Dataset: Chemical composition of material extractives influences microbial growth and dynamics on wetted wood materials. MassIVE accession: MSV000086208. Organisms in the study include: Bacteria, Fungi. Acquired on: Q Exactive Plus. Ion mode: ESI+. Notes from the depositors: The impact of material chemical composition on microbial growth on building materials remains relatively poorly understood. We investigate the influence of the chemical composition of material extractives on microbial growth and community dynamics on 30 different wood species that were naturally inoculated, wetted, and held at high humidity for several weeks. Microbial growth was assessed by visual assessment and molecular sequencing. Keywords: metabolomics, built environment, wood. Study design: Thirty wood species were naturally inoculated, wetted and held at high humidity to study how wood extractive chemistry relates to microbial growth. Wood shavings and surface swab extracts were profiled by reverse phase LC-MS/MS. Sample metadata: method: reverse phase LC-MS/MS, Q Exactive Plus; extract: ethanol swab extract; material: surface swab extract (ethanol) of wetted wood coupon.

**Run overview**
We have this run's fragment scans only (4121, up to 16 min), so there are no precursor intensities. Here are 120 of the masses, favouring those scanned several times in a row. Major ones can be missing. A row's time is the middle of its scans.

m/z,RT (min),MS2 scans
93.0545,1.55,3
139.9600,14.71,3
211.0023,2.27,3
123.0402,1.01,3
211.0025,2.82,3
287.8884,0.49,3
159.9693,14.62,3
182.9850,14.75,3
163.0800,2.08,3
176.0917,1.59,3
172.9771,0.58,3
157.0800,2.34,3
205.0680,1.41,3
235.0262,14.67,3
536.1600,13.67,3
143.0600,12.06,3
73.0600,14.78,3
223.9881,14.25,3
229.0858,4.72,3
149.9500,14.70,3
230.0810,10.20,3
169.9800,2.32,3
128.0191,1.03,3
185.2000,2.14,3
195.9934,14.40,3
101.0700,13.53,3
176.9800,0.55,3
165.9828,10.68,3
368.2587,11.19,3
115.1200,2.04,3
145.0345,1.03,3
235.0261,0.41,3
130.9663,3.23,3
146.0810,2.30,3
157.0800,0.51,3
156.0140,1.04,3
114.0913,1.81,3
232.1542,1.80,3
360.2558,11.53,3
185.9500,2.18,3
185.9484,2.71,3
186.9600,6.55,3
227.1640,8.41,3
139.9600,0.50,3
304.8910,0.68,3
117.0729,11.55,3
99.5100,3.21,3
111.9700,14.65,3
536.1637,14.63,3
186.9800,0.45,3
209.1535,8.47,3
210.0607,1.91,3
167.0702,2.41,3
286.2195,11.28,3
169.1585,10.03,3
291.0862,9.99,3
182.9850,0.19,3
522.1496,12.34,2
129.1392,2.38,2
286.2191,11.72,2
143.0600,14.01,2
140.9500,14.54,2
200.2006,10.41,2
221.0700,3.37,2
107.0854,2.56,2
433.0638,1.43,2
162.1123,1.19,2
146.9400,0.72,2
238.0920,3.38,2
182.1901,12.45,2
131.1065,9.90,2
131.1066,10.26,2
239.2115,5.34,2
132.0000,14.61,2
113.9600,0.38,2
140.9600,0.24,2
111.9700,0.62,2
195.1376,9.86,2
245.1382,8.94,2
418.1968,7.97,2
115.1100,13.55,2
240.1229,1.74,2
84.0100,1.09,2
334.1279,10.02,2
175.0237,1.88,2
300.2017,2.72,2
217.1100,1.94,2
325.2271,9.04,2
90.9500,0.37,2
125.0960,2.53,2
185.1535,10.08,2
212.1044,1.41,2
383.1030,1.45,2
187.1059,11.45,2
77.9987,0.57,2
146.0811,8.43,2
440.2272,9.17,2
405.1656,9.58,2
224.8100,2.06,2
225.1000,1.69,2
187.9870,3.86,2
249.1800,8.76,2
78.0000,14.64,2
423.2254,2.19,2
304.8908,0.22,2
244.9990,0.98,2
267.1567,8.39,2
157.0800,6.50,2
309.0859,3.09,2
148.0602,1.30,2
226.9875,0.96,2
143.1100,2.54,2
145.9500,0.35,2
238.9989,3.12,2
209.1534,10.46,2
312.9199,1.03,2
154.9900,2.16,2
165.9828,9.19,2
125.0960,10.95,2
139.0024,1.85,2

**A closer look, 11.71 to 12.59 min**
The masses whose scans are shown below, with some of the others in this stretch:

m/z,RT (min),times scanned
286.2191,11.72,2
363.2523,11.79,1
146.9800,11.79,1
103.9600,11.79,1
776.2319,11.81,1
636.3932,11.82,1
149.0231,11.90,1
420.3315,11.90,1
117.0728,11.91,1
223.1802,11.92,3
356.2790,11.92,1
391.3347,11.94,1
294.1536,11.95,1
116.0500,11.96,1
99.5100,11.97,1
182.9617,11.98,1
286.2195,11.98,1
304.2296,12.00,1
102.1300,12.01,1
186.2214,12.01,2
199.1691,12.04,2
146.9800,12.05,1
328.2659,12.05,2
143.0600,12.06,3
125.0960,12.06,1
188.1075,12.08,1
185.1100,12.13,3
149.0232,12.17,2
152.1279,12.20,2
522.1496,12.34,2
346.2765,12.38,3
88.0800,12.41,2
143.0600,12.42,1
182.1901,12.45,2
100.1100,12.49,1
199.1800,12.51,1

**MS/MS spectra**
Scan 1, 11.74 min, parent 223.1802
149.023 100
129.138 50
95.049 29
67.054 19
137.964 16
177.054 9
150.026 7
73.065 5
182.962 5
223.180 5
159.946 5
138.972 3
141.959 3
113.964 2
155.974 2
Composition C13H23N2O+; not identified further. A better scan would help confirm this. Much of the strong signal is not assigned to this ion.

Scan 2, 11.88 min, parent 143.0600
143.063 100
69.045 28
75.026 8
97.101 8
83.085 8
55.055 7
Ranked ion formulas (unconfirmed): C9H7N2+, score 0.15.

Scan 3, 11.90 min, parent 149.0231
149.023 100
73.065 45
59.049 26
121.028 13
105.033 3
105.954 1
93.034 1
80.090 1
Composition C8H5O3+; not identified further.

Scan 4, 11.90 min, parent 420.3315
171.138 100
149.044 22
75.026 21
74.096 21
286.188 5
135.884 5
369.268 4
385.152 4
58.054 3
Composition C22H46NO6+; not identified further. (p = 0.99).
Annotated peaks:
- m/z 149.044 C5H9O5+
- m/z 171.138 C10H19O2+

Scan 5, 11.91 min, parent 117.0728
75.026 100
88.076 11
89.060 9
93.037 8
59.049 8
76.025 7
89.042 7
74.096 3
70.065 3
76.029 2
Mass differences fit C3H6 to 75.026.

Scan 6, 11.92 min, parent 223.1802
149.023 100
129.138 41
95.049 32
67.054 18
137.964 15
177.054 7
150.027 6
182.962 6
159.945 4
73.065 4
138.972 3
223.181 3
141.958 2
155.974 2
Composition C13H23N2O+; not identified further. A better scan would help confirm this. Much of the strong signal is not assigned to this ion.

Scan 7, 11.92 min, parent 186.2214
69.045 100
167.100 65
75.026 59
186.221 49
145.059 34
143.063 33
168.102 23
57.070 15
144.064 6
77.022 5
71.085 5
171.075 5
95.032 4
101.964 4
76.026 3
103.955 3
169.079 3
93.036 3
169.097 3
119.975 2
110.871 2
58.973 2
By mass alone: 71.085 C5H11+, 57.070 C4H9+.

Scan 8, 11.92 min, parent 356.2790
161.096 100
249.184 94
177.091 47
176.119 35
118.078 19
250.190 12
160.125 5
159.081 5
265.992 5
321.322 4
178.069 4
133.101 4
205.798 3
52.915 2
Tentatively 1,4-bis(2-tert-butylperoxypropan-2-yl)benzene, CC(C)(C)OOC(C)(C)c1ccc(C(C)(C)OOC(C)(C)C)cc1 (C20H34O4, [M+NH4]+). (p = 0.57).
Chance of each structure for C20H34O4 [M+NH4]+:
- 1,4-bis(2-tert-butylperoxypropan-2-yl)benzene, CC(C)(C)OOC(C)(C)c1ccc(C(C)(C)OOC(C)(C)C)cc1 (0.57)
- not listed (0.43)
Annotated peaks:
- m/z 159.081 C11H11O+
- m/z 161.096 C11H13O+
- m/z 177.091 C11H13O2+

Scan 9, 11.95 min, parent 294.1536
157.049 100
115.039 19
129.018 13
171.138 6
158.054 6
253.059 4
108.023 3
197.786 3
Likely Triethyl citrate, CCOC(=O)CC(O)(CC(=O)OCC)C(=O)OCC (C12H20O7, [M+NH4]+). (p = 0.87).
Chance of each structure for C12H20O7 [M+NH4]+:
- Triethyl citrate, CCOC(=O)CC(O)(CC(=O)OCC)C(=O)OCC (0.87)
- not listed (0.13)
Annotated peaks:
- m/z 115.039 C5H7O3+
- m/z 129.018 C5H5O4+
- m/z 157.049 C7H9O4+
- m/z 171.138 C10H19O2+

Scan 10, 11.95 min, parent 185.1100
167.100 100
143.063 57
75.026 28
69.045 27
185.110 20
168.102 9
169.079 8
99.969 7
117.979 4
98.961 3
Mass differences fit H2O to 167.100, C3H6 to 143.063. By mass alone: 69.045 C3H5N2+.

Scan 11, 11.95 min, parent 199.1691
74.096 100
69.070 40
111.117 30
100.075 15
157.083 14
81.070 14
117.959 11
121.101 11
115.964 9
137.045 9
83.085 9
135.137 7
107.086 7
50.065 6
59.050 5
Ion C12H23O2+, likely [M+H]+ of C12H22O2; structure open.

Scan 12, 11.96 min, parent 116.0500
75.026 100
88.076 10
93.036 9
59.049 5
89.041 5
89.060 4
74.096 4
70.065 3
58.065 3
Unknown.

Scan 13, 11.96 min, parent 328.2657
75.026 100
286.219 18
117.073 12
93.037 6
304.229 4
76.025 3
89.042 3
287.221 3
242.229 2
Mass differences fit C3H6 to 286.219. Ranked ion formulas (unconfirmed): C19H38NOS+, score 0.29.

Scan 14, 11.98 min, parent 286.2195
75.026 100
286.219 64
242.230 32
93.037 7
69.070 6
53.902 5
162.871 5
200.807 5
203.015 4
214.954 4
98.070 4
Best ion formula, uncertain: C12H32NO6+. This ion alone may not settle the call. Much of the strong signal is not assigned to this ion.

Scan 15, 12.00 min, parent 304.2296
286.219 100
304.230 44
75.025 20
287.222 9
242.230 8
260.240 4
Mass differences fit H2O to 286.219. Ranked ion formulas (unconfirmed): C19H30NO2+, score 0.79; C16H34NO2S+, score 0.21. Top candidate: [M+H]+ of C19H29NO2.

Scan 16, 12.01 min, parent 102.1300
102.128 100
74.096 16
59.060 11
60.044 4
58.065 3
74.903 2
Unknown.

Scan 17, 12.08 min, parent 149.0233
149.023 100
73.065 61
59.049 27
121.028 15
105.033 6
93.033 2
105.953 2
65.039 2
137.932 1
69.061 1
Composition C8H5O3+; not identified further. A better scan would help confirm this.

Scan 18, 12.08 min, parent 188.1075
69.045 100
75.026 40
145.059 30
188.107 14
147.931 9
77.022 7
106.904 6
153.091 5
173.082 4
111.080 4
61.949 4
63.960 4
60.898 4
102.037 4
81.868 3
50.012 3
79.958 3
No confident match or formula.

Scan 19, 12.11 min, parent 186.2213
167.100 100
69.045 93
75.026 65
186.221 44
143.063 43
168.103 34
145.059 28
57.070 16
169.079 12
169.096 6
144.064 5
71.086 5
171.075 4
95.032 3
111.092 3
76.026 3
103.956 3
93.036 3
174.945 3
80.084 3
By mass alone: 71.086 C5H11+, 57.070 C4H9+.

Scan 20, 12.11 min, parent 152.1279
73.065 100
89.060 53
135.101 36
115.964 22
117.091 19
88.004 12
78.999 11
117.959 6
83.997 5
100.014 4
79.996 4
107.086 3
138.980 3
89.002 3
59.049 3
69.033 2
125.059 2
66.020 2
Tentatively 2-(2-Ethoxyethoxy)ethanol, CCOCCOCCO (C6H14O3, [M+NH4]+). (p = 0.58). Likely class: Organooxygen compounds.
Chance of each structure for C6H14O3 [M+NH4]+:
- 2-(2-Ethoxyethoxy)ethanol, CCOCCOCCO (0.58)
- not listed (0.42)
Annotated peaks:
- m/z 73.065 C4H9O+
- m/z 89.060 C4H9O2+
- m/z 117.091 C6H13O2+ (H2O + NH3 lost)
- m/z 135.101 C6H15O3+ (NH3 lost)

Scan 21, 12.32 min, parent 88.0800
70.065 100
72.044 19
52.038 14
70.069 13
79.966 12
Mass differences fit H2O to 70.069.

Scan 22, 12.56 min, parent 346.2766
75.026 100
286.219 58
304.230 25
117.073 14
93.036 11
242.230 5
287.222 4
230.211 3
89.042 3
Mass differences fit C3H6 to 304.230. Ranked ion formulas (unconfirmed): C19H40NO2S+, score 0.23.

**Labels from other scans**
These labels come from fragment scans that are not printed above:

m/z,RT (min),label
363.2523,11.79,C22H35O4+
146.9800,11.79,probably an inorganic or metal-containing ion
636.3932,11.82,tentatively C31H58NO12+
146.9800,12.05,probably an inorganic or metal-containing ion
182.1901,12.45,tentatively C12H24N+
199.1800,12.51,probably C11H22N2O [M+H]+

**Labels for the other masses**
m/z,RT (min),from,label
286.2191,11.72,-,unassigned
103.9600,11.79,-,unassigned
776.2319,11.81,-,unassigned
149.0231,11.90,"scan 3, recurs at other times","probably C8H5O3+ (perhaps background, or a peak's tail)"
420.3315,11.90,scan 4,C22H46NO6+
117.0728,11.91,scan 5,unassigned
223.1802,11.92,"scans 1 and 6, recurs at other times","probably C13H23N2O+ (the spectrum may be mixed) (perhaps background, or a peak's tail)"
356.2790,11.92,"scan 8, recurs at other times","tentatively 1,4-bis(2-tert-butylperoxypropan-2-yl)benzene, C20H34O4 [M+NH4]+, usually a lab contaminant (perhaps background, or a peak's tail)"
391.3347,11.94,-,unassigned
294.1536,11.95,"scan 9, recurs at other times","likely Triethyl citrate, C12H20O7 [M+NH4]+, usually a lab contaminant (perhaps background, or a peak's tail)"
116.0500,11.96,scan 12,unassigned
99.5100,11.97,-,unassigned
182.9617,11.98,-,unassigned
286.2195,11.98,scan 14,tentatively C12H32NO6+ (the spectrum may be mixed)
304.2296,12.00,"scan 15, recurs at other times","unassigned (perhaps background, or a peak's tail)"
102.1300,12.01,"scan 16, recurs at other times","unassigned (perhaps background, or a peak's tail)"
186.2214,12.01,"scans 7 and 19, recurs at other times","unassigned (perhaps background, or a peak's tail)"
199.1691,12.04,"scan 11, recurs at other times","probably C12H22O2 [M+H]+ (perhaps background, or a peak's tail)"
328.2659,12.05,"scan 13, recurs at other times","unassigned (perhaps background, or a peak's tail)"
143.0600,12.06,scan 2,unassigned
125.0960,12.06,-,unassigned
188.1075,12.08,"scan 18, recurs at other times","unassigned (perhaps background, or a peak's tail)"
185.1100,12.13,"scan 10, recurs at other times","unassigned (perhaps background, or a peak's tail)"
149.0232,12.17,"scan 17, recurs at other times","probably C8H5O3+ (perhaps background, or a peak's tail)"
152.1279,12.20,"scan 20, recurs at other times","tentatively 2-(2-Ethoxyethoxy)ethanol, C6H14O3 [M+NH4]+, usually a lab contaminant (perhaps background, or a peak's tail)"
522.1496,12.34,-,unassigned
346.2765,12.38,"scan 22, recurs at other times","unassigned (perhaps background, or a peak's tail)"
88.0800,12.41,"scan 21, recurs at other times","unassigned (perhaps background, or a peak's tail)"
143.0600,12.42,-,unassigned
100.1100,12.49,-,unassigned